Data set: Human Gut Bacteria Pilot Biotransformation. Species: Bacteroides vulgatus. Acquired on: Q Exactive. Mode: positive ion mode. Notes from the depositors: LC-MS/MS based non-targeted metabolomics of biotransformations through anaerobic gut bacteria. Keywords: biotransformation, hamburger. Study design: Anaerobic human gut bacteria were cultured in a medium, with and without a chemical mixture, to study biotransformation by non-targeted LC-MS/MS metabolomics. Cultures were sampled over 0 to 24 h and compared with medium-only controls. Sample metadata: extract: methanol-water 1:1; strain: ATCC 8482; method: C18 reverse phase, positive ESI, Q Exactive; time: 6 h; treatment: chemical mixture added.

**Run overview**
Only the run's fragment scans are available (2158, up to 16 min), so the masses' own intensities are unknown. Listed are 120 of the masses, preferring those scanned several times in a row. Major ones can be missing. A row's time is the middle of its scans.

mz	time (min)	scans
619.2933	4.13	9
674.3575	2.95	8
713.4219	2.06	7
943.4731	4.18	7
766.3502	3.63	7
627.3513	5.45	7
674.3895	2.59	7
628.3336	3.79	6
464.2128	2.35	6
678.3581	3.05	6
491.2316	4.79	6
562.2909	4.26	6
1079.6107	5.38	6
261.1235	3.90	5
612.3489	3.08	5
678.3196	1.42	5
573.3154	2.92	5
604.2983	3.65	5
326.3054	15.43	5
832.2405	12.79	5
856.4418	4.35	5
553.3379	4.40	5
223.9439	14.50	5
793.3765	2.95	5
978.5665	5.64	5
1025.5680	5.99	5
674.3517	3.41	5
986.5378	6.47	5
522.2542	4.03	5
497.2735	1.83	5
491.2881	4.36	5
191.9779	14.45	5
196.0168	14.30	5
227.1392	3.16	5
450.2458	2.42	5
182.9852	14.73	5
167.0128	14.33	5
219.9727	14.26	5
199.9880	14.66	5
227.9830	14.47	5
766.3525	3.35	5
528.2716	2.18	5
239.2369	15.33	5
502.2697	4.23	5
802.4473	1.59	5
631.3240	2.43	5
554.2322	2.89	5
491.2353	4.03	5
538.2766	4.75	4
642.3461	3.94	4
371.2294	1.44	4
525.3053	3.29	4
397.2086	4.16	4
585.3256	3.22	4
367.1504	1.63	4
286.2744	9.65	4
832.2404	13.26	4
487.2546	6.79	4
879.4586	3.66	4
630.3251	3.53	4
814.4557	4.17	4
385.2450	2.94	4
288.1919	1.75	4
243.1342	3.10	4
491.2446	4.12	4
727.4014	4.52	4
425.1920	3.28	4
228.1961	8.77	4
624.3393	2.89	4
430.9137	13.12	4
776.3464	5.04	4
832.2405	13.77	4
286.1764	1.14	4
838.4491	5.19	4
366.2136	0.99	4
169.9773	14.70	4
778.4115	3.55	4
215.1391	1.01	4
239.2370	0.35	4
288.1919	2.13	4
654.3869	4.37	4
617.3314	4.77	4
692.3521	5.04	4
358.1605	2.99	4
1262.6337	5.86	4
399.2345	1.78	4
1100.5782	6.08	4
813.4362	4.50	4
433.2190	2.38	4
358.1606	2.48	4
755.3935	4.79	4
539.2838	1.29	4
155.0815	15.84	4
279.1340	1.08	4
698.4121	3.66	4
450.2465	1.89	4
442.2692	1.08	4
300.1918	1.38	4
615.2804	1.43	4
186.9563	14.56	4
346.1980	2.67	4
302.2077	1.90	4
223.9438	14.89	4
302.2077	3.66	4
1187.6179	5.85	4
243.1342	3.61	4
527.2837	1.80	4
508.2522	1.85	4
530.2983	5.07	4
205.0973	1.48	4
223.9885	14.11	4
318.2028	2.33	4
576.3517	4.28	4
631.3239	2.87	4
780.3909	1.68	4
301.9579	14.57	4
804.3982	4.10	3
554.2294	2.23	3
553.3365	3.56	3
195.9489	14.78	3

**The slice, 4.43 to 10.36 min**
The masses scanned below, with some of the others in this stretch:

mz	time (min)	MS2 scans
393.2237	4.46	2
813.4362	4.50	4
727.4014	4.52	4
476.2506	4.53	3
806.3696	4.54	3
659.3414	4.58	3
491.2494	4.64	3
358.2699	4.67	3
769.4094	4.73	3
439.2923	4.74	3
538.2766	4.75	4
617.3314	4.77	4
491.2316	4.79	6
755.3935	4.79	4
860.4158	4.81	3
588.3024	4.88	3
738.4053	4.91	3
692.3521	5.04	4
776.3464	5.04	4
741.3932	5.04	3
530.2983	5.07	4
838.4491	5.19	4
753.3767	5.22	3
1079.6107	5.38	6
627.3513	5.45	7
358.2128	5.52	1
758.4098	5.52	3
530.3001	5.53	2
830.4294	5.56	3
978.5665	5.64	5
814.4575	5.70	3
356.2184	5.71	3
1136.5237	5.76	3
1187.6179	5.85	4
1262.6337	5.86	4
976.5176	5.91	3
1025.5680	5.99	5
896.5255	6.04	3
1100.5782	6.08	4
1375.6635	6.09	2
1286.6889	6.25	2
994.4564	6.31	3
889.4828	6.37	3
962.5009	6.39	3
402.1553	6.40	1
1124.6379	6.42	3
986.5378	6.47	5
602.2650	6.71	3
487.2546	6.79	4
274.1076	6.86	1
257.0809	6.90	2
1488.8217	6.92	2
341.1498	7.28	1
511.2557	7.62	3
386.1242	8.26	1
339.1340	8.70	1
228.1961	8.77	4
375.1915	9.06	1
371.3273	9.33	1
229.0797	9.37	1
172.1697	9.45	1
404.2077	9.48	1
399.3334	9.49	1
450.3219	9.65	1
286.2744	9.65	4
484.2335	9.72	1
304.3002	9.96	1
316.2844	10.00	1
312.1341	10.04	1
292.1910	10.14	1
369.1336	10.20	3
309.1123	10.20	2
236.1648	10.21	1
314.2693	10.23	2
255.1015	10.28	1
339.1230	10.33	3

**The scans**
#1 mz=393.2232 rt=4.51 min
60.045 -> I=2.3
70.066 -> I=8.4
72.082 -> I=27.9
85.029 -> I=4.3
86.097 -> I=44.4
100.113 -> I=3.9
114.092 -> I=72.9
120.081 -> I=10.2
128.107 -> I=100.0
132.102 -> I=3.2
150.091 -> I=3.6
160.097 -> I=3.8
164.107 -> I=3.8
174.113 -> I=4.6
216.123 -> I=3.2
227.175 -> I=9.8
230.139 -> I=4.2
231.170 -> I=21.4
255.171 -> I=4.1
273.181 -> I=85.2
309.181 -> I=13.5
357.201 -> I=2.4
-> Ion formula probably C17H33N2O8+. Likely class: Carboxylic acids and derivatives.
Peak formulas, by exact mass:
- 70.066 = C4H8N+
- 72.082 = C4H10N+
- 85.029 = C4H5O2+
- 86.097 = C5H12N+
- 114.092 = C6H12NO+
- 120.081 = C8H10N+
- 128.107 = C7H14NO+
- 174.113 = C8H16NO3+
- 227.175 = C12H23N2O2+
- 230.139 = C11H20NO4+
- 231.170 = C11H23N2O3+
- 255.171 = C13H23N2O3+
- 273.181 = C13H25N2O4+
- 309.181 = C16H25N2O4+

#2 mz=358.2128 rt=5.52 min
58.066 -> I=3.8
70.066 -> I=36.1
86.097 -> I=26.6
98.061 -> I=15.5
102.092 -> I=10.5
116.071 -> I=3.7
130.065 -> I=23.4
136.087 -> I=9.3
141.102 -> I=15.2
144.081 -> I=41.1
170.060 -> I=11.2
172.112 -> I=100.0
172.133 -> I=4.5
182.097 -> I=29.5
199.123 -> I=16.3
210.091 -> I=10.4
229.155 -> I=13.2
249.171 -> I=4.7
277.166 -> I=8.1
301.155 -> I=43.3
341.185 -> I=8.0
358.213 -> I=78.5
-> C20H28N3O3+; most likely C20H27N3O3 as [M+H]+. No structure assigned.
Peak formulas, by exact mass:
- 70.066 = C4H8N+
- 86.097 = C5H12N+
- 98.061 = C5H8NO+
- 102.092 = C5H12NO+
- 130.065 = C9H8N+
- 136.087 = C7H10N3+
- 141.102 = C7H13N2O+
- 144.081 = C10H10N+
- 170.060 = C11H8NO+
- 172.112 = C12H14N+
- 172.133 = C9H18NO2+
- 182.097 = C13H12N+
- 199.123 = C13H15N2+
- 210.091 = C14H12NO+
- 229.155 = C11H21N2O3+
- 301.155 = C17H21N2O3+ (C3H7N lost)
- 341.185 = C20H25N2O3+ (NH3 lost)
- 358.213 = precursor

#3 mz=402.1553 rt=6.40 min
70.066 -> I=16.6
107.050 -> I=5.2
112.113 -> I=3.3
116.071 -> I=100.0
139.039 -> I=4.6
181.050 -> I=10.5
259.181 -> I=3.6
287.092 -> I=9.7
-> Ion formula C21H24NO7+; adduct and structure open.
Peak formulas, by exact mass:
- 70.066 = C4H8N+
- 107.050 = C7H7O+
- 116.071 = C5H10NO2+
- 139.039 = C7H7O3+
- 181.050 = C9H9O4+
- 287.092 = C16H15O5+

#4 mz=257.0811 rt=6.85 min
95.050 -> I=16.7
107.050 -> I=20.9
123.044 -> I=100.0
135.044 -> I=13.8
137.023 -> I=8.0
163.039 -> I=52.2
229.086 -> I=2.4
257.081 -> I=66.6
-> Level 2: Dihydrodaidzein | C15H12O4 | [M+H]+ | O=C1c2ccc(O)cc2OCC1c1ccc(O)cc1. Belongs to Isoflavonoids.
Peak formulas, by exact mass:
- 95.050 = C6H7O+ (piece *c1ccc(O)cc1)
- 107.050 = C7H7O+
- 123.044 = C7H7O2+
- 135.044 = C8H7O2+
- 137.023 = C7H5O3+
- 163.039 = C9H7O3+ (piece *C1COc2cc(O)ccc2C1=O)
- 229.086 = C14H13O3+ (CO lost)
- 257.081 = precursor

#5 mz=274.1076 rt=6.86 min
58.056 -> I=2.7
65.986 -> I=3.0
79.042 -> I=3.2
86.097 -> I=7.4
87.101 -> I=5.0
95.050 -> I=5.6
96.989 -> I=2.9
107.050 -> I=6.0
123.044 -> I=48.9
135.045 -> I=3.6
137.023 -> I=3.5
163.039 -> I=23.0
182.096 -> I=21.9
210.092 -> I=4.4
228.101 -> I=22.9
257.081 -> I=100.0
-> Elutes with scan 4, and together they fit one molecule, C15H12O4, as [M+H]+ there and [M+NH4]+ here. That would make the ion C15H16NO4+.
Peak formulas, by exact mass:
- 95.050 = C6H7O+
- 107.050 = C7H7O+
- 123.044 = C7H7O2+
- 163.039 = C9H7O3+
- 182.096 = C13H12N+ (C2H4O4 lost)
- 210.092 = C14H12NO+ (CH2O2 + H2O lost)
- 257.081 = C15H13O4+ (NH3 lost)

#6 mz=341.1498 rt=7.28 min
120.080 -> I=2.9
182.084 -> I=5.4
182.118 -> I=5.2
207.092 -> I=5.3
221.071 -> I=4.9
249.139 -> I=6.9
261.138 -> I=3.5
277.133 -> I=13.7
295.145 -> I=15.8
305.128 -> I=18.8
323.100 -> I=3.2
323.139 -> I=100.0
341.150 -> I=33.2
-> C19H21N2O4+; most likely C19H20N2O4 as [M+H]+. No structure assigned.
Structure candidates for C19H20N2O4 [M+H]+, most likely first:
- Nonocarboline C, CC(C)(O)CCCC(=O)c1nc(C(=O)O)cc2c1[nH]c1ccccc12: 0.07
- Nonocarboline D, CC(O)CCCCC(=O)c1nc(C(=O)O)cc2c1[nH]c1ccccc12: 0.07
- not listed: 0.86
Peak formulas, by exact mass:
- 182.118 = C10H16NO2+
- 207.092 = C14H11N2+
- 221.071 = C14H9N2O+
- 249.139 = C17H17N2+ (C2H4O4 lost)
- 277.133 = C18H17N2O+ (CH2O2 + H2O lost)
- 295.145 = C18H19N2O2+ (CH2O2 lost)
- 305.128 = C19H17N2O2+ (2 H2O lost)
- 323.139 = C19H19N2O3+ (H2O lost)
- 341.150 = precursor

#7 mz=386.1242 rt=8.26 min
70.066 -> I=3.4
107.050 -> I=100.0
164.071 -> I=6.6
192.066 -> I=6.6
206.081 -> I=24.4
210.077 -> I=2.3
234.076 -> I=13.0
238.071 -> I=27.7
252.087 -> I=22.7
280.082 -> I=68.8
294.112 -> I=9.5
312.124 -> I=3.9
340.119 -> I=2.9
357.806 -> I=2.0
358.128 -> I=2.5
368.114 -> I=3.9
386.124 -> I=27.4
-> Level 4: C20H19NO7 | [M+H]+.
Peak formulas, by exact mass:
- 107.050 = C7H7O+
- 164.071 = C9H10NO2+
- 192.066 = C10H10NO3+
- 206.081 = C11H12NO3+
- 234.076 = C12H12NO4+
- 238.071 = C11H12NO5+
- 252.087 = C12H14NO5+
- 280.082 = C13H14NO6+
- 386.124 = precursor

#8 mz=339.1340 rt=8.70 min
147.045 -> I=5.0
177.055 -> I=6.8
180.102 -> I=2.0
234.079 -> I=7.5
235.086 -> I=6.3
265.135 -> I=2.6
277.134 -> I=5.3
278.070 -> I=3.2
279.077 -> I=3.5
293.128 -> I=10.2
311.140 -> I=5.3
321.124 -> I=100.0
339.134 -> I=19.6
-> C19H19N2O4+; most likely C19H18N2O4 as [M+H]+. No structure assigned.
Peak formulas, by exact mass:
- 147.045 = C9H7O2+
- 177.055 = C10H9O3+
- 235.086 = C15H11N2O+
- 277.134 = C18H17N2O+ (CH2O3 lost)
- 293.128 = C18H17N2O2+ (CH2O2 lost)
- 311.140 = C18H19N2O3+ (CO lost)
- 321.124 = C19H17N2O3+ (H2O lost)
- 339.134 = precursor

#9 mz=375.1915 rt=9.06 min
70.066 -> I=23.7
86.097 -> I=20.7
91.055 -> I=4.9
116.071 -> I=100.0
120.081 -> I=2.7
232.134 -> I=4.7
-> C20H27N2O5+; most likely C20H26N2O5 as [M+H]+. No structure assigned. Likely class: Carboxylic acids and derivatives.
Peak formulas, by exact mass:
- 70.066 = C4H8N+
- 86.097 = C5H12N+
- 91.055 = C7H7+
- 116.071 = C5H10NO2+
- 232.134 = C14H18NO2+

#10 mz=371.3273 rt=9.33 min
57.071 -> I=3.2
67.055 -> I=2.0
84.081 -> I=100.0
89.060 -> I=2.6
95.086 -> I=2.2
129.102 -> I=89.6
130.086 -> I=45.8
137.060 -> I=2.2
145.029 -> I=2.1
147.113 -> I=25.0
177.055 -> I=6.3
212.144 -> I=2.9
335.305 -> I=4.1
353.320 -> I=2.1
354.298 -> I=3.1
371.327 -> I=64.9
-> C21H42N2O3, [M+H]+, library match (level 2). SMILES CCCCCCCCCCCCCCC(=O)NC(CCCCN)C(=O)O The spectrum does not place double bonds or branches.
Peak formulas, by exact mass:
- 84.081 = C5H10N+
- 95.086 = C7H11+
- 129.102 = C6H13N2O+
- 130.086 = C6H12NO2+
- 147.113 = C6H15N2O2+
- 335.305 = C21H39N2O+ (2 H2O lost)
- 371.327 = precursor

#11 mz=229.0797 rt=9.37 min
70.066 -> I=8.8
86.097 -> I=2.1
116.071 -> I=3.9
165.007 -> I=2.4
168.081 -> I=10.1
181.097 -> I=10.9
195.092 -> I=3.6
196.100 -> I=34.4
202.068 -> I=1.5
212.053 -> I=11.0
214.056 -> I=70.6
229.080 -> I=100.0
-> C13H13N2S+; most likely C13H12N2S as [M+H]+. No structure assigned.
Structure candidates for C13H12N2S [M+H]+, most likely first:
- 10-methyl-3-phenothiazinamine, CN1c2ccccc2Sc2cc(N)ccc21: 0.13
- 2-amino-5-methyl-4-(4-methylphenyl)thiophene-3-carbonitrile, Cc1ccc(-c2c(C)sc(N)c2C#N)cc1: 0.04
- 10-methylphenothiazin-1-amine, CN1c2ccccc2Sc2cccc(N)c21: 0.03
- not listed: 0.80
Peak formulas, by exact mass:
- 70.066 = C4H8N+
- 168.081 = C12H10N+ (CH3NS lost)
- 195.092 = C13H11N2+ (H2S lost)
- 196.100 = C13H12N2+•
- 212.053 = C13H10NS+ (NH3 lost)
- 214.056 = C12H10N2S+•
- 229.080 = precursor

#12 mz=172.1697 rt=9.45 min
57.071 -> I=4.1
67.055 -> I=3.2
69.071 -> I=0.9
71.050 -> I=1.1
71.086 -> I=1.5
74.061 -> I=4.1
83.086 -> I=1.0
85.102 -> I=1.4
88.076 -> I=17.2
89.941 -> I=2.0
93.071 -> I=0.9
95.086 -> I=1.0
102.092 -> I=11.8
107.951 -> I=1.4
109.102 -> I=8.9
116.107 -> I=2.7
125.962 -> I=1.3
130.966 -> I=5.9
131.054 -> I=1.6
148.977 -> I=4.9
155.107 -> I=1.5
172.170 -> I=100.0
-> C10H22NO+; most likely C10H21NO as [M+H]+. No structure assigned.
Structure candidates for C10H21NO [M+H]+, most likely first:
- Decanamide, CCCCCCCCCC(N)=O: 0.19
- N,N-Dimethyloctanamide, CCCCCCCC(=O)N(C)C: 0.08
- not listed: 0.73
Peak formulas, by exact mass:
- 57.071 = C4H9+
- 67.055 = C5H7+
- 69.071 = C5H9+
- 71.050 = C4H7O+
- 71.086 = C5H11+
- 74.061 = C3H8NO+ (C7H14 lost)
- 83.086 = C6H11+ (C4H11NO lost)
- 85.102 = C6H13+ (C4H9NO lost)
- 88.076 = C4H10NO+ (C6H12 lost)
- 93.071 = C7H9+
- 95.086 = C7H11+
- 102.092 = C5H12NO+ (C5H10 lost)
- 109.102 = C8H13+
- 116.107 = C6H14NO+ (C4H8 lost)
- 172.170 = precursor

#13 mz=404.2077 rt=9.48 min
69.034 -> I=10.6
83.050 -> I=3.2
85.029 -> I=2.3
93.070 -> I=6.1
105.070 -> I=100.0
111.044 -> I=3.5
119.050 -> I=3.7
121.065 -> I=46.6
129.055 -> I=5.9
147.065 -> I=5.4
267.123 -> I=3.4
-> C22H30NO6+; most likely C22H26O6 as [M+NH4]+. No structure assigned.
Structure candidates for C22H26O6 [M+NH4]+, most likely first:
- Cc1ccc(C2OC3COC(c4ccc(C)cc4)OC3C(C(O)CO)O2)cc1: 0.47
- Cc1ccc(C2OCC(C(O)C(O)C3COC(c4ccc(C)cc4)O3)O2)cc1: 0.09
- Cc1ccccc1C1OC2COC(c3ccccc3C)OC2C(C(O)CO)O1: 0.04
- Cc1ccc(C2OCC(C3OC(c4ccc(C)cc4)OC3C(O)CO)O2)cc1: 0.03
- not listed: 0.37
Peak formulas, by exact mass:
- 69.034 = C4H5O+
- 93.070 = C7H9+
- 105.070 = C8H9+
- 121.065 = C8H9O+
- 129.055 = C6H9O3+
- 147.065 = C6H11O4+

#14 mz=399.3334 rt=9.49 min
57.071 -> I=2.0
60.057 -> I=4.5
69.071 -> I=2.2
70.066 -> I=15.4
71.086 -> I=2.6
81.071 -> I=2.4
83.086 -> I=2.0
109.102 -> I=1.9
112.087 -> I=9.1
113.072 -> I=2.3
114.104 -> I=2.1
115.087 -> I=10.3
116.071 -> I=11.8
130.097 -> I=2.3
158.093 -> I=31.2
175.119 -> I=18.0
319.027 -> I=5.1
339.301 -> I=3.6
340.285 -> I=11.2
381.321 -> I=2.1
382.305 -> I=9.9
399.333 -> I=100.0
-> C21H43N4O3+; most likely C21H42N4O3 as [M+H]+. No structure assigned. Likely class: Carboxylic acids and derivatives.
Peak formulas, by exact mass:
- 57.071 = C4H9+
- 69.071 = C5H9+
- 70.066 = C4H8N+
- 71.086 = C5H11+
- 81.071 = C6H9+
- 83.086 = C6H11+
- 109.102 = C8H13+
- 112.087 = C5H10N3+
- 113.072 = C5H9N2O+
- 114.104 = C5H12N3+
- 115.087 = C5H11N2O+
- 116.071 = C5H10NO2+
- 130.097 = C5H12N3O+
- 158.093 = C6H12N3O2+
- 175.119 = C6H15N4O2+
- 339.301 = C20H39N2O2+ (CH4N2O lost)
- 340.285 = C20H38NO3+ (CH5N3 lost)
- 399.333 = precursor

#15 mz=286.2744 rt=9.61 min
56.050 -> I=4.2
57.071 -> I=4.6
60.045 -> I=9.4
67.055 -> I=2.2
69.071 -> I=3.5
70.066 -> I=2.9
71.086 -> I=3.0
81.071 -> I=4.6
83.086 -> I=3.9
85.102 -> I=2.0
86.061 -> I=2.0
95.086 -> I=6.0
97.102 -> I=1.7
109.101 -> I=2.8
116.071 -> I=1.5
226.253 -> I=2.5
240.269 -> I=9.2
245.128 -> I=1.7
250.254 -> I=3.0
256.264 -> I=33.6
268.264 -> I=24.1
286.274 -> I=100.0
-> Ion formula C17H36NO2+; adduct and structure open. Likely class: Organooxygen compounds.
Peak formulas, by exact mass:
- 56.050 = C3H6N+
- 57.071 = C4H9+
- 60.045 = C2H6NO+
- 67.055 = C5H7+
- 69.071 = C5H9+
- 70.066 = C4H8N+
- 71.086 = C5H11+
- 81.071 = C6H9+
- 83.086 = C6H11+
- 85.102 = C6H13+
- 86.061 = C4H8NO+
- 95.086 = C7H11+
- 97.102 = C7H13+
- 109.101 = C8H13+
- 116.071 = C5H10NO2+
- 226.253 = C15H32N+ (C2H4O2 lost)
- 240.269 = C16H34N+ (CH2O2 lost)
- 250.254 = C17H32N+ (2 H2O lost)
- 256.264 = C16H34NO+ (CH2O lost)
- 268.264 = C17H34NO+ (H2O lost)
- 286.274 = precursor

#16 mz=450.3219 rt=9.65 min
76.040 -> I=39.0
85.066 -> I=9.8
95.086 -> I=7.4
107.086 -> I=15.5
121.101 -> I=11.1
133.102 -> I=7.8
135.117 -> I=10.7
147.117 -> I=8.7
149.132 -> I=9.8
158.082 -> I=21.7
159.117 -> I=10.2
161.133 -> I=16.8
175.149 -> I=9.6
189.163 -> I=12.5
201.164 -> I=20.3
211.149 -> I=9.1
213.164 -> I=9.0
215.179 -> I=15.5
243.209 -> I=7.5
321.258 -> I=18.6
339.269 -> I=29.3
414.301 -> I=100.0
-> C26H43NO5, seen as [M+H]+. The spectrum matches Glycoursodeoxycholic acid, CC(CCC(=O)NCC(=O)O)C1CCC2C3C(O)CC4CC(O)CCC4(C)C3CCC12C (MSI level 2). Compound class: Lipids and lipid-like molecules / Steroids and steroid derivatives.
Peak formulas, by exact mass:
- 76.040 = C2H6NO2+
- 85.066 = C5H9O+
- 95.086 = C7H11+
- 107.086 = C8H11+
- 121.101 = C9H13+
- 133.102 = C10H13+
- 135.117 = C10H15+
- 147.117 = C11H15+
- 149.132 = C11H17+
- 158.082 = C7H12NO3+ (piece *C(C)CCC(=O)NCC(=O)O)
- 159.117 = C12H15+
- 161.133 = C12H17+
- 175.149 = C13H19+
- 189.163 = C14H21+
- 201.164 = C15H21+
- 211.149 = C16H19+
- 213.164 = C16H21+
- 215.179 = C16H23+
- 321.258 = C24H33+
- 339.269 = C24H35O+
- 414.301 = C26H40NO3+ (2 H2O lost)

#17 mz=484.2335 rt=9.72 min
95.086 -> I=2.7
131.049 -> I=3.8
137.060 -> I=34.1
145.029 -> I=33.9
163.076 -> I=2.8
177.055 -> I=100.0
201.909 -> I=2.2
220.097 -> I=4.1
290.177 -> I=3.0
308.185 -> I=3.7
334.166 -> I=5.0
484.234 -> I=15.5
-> Ion formula C27H34NO7+; adduct and structure open.
Peak formulas, by exact mass:
- 137.060 = C8H9O2+
- 145.029 = C9H5O2+
- 177.055 = C10H9O3+
- 220.097 = C12H14NO3+
- 334.166 = C18H24NO5+
- 484.234 = precursor

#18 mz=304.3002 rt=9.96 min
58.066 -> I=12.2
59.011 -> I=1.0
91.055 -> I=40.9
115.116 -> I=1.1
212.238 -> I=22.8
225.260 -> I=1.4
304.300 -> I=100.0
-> Benzododecinium, CCCCCCCCCCCC[N+](C)(C)Cc1ccccc1 or a close isomer (C21H38N, [M]+). Likely class: Benzene and substituted derivatives.
Peak formulas, by exact mass:
- 58.066 = C3H8N+
- 91.055 = C7H7+
- 212.238 = C14H30N+ (C7H8 lost)
- 304.300 = precursor

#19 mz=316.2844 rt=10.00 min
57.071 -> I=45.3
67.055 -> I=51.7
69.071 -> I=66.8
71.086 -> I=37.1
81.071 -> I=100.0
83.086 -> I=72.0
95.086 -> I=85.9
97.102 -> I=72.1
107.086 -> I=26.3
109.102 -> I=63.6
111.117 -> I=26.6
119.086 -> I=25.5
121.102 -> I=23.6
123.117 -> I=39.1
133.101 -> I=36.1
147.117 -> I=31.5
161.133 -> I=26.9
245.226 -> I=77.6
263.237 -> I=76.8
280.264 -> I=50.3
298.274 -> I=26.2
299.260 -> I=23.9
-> Ion formula C18H38NO3+; adduct and structure open.
Peak formulas, by exact mass:
- 57.071 = C4H9+
- 67.055 = C5H7+
- 69.071 = C5H9+
- 71.086 = C5H11+
- 81.071 = C6H9+
- 83.086 = C6H11+
- 95.086 = C7H11+
- 97.102 = C7H13+
- 107.086 = C8H11+
- 109.102 = C8H13+
- 111.117 = C8H15+
- 119.086 = C9H11+
- 121.102 = C9H13+
- 123.117 = C9H15+
- 133.101 = C10H13+
- 147.117 = C11H15+
- 161.133 = C12H17+
- 245.226 = C18H29+
- 263.237 = C18H31O+ (2 H2O + NH3 lost)
- 280.264 = C18H34NO+ (2 H2O lost)
- 298.274 = C18H36NO2+ (H2O lost)
- 299.260 = C18H35O3+ (NH3 lost)

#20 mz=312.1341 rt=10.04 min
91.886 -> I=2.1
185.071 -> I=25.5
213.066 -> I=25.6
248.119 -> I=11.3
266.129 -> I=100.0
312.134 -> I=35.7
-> C17H18N3O3+; most likely C17H17N3O3 as [M+H]+. No structure assigned.
Structure candidates for C17H17N3O3 [M+H]+, most likely first:
- CC(C)C(NC(=O)c1cc2c(cn1)[nH]c1ccccc12)C(=O)O: 0.31
- CC(C)C(NC(=O)c1nccc2c1[nH]c1ccccc12)C(=O)O (in silico): 0.09
- not listed: 0.60
Peak formulas, by exact mass:
- 185.071 = C11H9N2O+
- 213.066 = C12H9N2O2+ (C5H9NO lost)
- 248.119 = C16H14N3+ (CH2O2 + H2O lost)
- 266.129 = C16H16N3O+ (CH2O2 lost)
- 312.134 = precursor

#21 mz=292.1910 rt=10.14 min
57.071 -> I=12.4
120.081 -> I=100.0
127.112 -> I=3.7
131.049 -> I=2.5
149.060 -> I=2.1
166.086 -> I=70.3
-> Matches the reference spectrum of Phe-C8:0. Formula C17H25NO3, ion [M+H]+, structure CCCCCCCC(=O)NC(Cc1ccccc1)C(=O)O.
Peak formulas, by exact mass:
- 57.071 = C4H9+ (piece *CCCC)
- 120.081 = C8H10N+ phenylalanine immonium
- 127.112 = C8H15O+ (piece *C(=O)CCCCCCC)
- 131.049 = C9H7O+
- 149.060 = C9H9O2+ (piece *C(Cc1ccccc1)C(=O)O)
- 166.086 = C9H12NO2+ (piece *NC(Cc1ccccc1)C(=O)O)

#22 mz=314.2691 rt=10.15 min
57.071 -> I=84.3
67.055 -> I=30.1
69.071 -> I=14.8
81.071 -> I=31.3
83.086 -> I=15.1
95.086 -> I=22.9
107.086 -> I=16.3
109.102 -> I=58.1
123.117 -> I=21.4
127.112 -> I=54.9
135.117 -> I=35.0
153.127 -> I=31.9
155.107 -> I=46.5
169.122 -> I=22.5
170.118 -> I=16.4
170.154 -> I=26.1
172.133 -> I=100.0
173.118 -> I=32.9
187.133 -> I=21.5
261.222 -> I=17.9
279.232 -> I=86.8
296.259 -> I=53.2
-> Ion formula C18H36NO3+; adduct and structure open. Likely class: Fatty Acyls.
Peak formulas, by exact mass:
- 57.071 = C4H9+
- 67.055 = C5H7+
- 69.071 = C5H9+
- 81.071 = C6H9+
- 83.086 = C6H11+
- 95.086 = C7H11+
- 107.086 = C8H11+
- 109.102 = C8H13+
- 123.117 = C9H15+
- 127.112 = C8H15O+
- 135.117 = C10H15+
- 153.127 = C10H17O+
- 155.107 = C9H15O2+
- 169.122 = C10H17O2+
- 170.118 = C9H16NO2+
- 170.154 = C10H20NO+
- 172.133 = C9H18NO2+
- 173.118 = C9H17O3+
- 187.133 = C10H19O3+
- 261.222 = C18H29O+ (2 H2O + NH3 lost)
- 279.232 = C18H31O2+ (H2O + NH3 lost)
- 296.259 = C18H34NO2+ (H2O lost)

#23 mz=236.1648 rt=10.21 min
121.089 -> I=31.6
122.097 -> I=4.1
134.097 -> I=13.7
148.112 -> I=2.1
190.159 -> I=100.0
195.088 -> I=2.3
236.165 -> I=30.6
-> C14H22NO2+; most likely C14H21NO2 as [M+H]+. No structure assigned. Likely class: Carboxylic acids and derivatives.
Structure candidates for C14H21NO2 [M+H]+, most likely first:
- 2-(2,6-dimethylanilino)-4-methylpentanoic acid, Cc1cccc(C)c1NC(CC(C)C)C(=O)O: 0.11
- 2-(3,5-dimethylanilino)-4-methylpentanoic acid, Cc1cc(C)cc(NC(CC(C)C)C(=O)O)c1: 0.06
- not listed: 0.83
Peak formulas, by exact mass:
- 121.089 = C8H11N+•
- 122.097 = C8H12N+
- 134.097 = C9H12N+
- 190.159 = C13H20N+ (CH2O2 lost)
- 236.165 = precursor

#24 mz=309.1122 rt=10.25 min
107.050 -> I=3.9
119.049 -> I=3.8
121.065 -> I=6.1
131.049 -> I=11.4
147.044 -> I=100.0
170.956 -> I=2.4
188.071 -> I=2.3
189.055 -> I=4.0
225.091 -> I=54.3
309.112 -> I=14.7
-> C19H16O4, seen as [M+H]+. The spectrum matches Bisdemethoxycurcumin, O=C(C=Cc1ccc(O)cc1)CC(=O)C=Cc1ccc(O)cc1 (MSI level 2). Alternative with the same formula: 5-hydroxy-1,7-bis(4-hydroxyphenyl)hepta-1,4,6-trien-3-one (O=C(C=Cc1ccc(O)cc1)C=C(O)C=Cc1ccc(O)cc1). Belongs to Phenylpropanoids and polyketides > Diarylheptanoids.
Peak formulas, by exact mass:
- 107.050 = C7H7O+
- 119.049 = C8H7O+
- 121.065 = C8H9O+
- 131.049 = C9H7O+
- 147.044 = C9H7O2+
- 189.055 = C11H9O3+
- 225.091 = C15H13O2+ (C4H4O2 lost)
- 309.112 = precursor

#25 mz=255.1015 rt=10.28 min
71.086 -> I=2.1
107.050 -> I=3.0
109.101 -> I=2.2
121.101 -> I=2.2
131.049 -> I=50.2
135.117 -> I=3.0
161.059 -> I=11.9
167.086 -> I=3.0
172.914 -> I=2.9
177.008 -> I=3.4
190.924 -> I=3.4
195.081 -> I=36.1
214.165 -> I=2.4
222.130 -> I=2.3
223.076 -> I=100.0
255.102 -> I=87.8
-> Ion formula C16H15O3+; adduct and structure open.
Peak formulas, by exact mass:
- 131.049 = C9H7O+
- 161.059 = C10H9O2+ (C6H6O lost)
- 195.081 = C14H11O+ (C2H4O2 lost)
- 223.076 = C15H11O2+ (CH4O lost)
- 255.102 = precursor

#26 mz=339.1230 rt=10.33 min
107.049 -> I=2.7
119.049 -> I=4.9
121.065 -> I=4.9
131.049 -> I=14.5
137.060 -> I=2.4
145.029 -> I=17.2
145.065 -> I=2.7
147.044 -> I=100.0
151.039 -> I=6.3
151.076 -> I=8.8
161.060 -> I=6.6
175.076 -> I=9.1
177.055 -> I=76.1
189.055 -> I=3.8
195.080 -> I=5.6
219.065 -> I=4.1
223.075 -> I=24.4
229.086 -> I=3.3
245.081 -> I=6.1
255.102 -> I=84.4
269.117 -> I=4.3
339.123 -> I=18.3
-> [M+H]+, C20H18O5, COc1cc(C=CC(=O)CC(=O)C=Cc2ccc(O)cc2)ccc1O, Demethoxycurcumin [level 2]. Class: Phenylpropanoids and polyketides / Diarylheptanoids.
Peak formulas, by exact mass:
- 107.049 = C7H7O+
- 119.049 = C8H7O+ (piece *C=Cc1ccc(O)cc1)
- 121.065 = C8H9O+ (piece *C=Cc1ccc(O)cc1)
- 131.049 = C9H7O+
- 137.060 = C8H9O2+
- 145.029 = C9H5O2+
- 145.065 = C10H9O+
- 147.044 = C9H7O2+ coumaroyl acylium
- 151.039 = C8H7O3+
- 151.076 = C9H11O2+
- 161.060 = C10H9O2+ (piece *CC(=O)C=Cc1ccc(O)cc1)
- 175.076 = C11H11O2+
- 177.055 = C10H9O3+ feruloyl acylium
- 189.055 = C11H9O3+
- 195.080 = C14H11O+
- 219.065 = C12H11O4+ (piece *C(=O)CC(=O)C=Cc1ccc(O)c(OC)c1)
- 223.075 = C15H11O2+
- 229.086 = C14H13O3+
- 255.102 = C16H15O3+ (C4H4O2 lost)
- 269.117 = C17H17O3+ (C3H2O2 lost)
- 339.123 = precursor

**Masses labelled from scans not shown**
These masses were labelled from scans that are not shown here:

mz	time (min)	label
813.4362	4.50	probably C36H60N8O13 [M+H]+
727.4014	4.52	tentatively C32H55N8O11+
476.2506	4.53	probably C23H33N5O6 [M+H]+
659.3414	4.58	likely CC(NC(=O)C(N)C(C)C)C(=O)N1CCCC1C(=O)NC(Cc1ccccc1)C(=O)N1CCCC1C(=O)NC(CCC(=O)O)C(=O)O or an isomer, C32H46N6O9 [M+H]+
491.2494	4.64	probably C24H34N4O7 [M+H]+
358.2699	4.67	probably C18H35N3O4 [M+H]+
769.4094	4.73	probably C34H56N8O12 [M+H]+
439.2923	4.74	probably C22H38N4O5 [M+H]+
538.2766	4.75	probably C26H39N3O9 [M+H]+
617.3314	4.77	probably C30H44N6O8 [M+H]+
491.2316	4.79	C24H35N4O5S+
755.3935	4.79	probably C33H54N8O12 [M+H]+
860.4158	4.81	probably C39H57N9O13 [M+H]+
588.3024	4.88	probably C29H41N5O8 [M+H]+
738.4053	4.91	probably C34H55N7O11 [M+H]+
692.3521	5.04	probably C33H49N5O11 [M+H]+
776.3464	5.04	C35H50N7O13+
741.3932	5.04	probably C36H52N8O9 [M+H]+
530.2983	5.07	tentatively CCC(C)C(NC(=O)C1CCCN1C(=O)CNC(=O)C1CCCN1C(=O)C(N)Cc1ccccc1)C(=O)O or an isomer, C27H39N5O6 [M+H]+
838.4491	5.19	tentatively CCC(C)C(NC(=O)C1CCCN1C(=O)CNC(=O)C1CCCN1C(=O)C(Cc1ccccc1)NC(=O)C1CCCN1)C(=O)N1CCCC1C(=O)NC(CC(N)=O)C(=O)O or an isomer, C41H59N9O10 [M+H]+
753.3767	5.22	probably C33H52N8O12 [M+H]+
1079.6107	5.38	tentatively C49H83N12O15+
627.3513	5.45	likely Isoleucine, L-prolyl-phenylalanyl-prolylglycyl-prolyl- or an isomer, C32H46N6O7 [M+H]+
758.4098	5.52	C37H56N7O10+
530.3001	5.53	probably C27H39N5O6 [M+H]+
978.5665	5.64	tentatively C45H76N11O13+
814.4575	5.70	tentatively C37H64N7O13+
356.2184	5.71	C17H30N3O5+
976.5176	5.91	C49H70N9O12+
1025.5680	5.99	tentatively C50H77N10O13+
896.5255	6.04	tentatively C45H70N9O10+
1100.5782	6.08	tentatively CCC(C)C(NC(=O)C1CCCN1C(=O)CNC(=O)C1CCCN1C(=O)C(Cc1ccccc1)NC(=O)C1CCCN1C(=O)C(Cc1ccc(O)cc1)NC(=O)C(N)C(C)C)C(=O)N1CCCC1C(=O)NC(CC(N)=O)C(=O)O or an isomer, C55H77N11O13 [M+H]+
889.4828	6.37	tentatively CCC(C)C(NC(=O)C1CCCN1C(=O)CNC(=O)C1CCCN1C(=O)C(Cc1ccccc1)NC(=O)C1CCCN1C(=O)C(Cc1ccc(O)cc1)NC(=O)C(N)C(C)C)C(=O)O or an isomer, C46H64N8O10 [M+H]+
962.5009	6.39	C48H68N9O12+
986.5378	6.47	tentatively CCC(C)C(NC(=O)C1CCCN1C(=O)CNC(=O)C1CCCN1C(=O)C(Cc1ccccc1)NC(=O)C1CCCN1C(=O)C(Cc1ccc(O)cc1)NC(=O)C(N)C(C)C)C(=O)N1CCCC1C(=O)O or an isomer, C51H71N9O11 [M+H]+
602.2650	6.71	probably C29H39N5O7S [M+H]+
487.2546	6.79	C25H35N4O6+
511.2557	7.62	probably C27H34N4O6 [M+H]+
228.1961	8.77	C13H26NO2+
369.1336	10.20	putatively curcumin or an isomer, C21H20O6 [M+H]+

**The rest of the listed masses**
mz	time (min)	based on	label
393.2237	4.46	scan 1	tentatively C17H33N2O8+
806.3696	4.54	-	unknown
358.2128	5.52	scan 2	probably C20H27N3O3 [M+H]+
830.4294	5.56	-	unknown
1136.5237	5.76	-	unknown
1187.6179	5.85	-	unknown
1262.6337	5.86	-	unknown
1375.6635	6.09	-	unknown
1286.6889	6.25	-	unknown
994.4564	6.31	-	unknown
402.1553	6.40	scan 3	C21H24NO7+
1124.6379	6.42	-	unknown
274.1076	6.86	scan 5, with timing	probably [M+NH4]+ of the molecule that gives 257.0809 (putatively Dihydrodaidzein)
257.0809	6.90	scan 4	putatively Dihydrodaidzein, C15H12O4 [M+H]+
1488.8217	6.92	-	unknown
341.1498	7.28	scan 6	probably C19H20N2O4 [M+H]+
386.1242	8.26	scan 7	probably C20H19NO7 [M+H]+
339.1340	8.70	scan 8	probably C19H18N2O4 [M+H]+
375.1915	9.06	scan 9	probably C20H26N2O5 [M+H]+
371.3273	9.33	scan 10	putatively CCCCCCCCCCCCCCC(=O)NC(CCCCN)C(=O)O or an isomer, C21H42N2O3 [M+H]+
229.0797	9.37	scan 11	probably C13H12N2S [M+H]+
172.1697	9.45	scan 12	probably C10H21NO [M+H]+
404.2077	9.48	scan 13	probably C22H26O6 [M+NH4]+
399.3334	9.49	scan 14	probably C21H42N4O3 [M+H]+
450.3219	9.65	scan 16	putatively Glycoursodeoxycholic acid, C26H43NO5 [M+H]+
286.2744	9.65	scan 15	C17H36NO2+
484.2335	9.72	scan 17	C27H34NO7+
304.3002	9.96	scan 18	Benzododecinium or an isomer, C21H38N [M]+, usually a lab contaminant
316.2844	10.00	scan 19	C18H38NO3+
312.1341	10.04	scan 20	probably C17H17N3O3 [M+H]+
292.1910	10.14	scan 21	putatively Phe-C8:0, C17H25NO3 [M+H]+
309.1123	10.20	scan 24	putatively Bisdemethoxycurcumin or an isomer, C19H16O4 [M+H]+
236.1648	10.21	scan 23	probably C14H21NO2 [M+H]+
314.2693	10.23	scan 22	C18H36NO3+
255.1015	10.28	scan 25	C16H15O3+
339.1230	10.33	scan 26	putatively Demethoxycurcumin, C20H18O5 [M+H]+

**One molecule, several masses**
- At 6.90 min, 2 masses probably come from one molecule, putatively Dihydrodaidzein (C15H12O4): 257.0809 [M+H]+ and 274.1076 [M+NH4]+.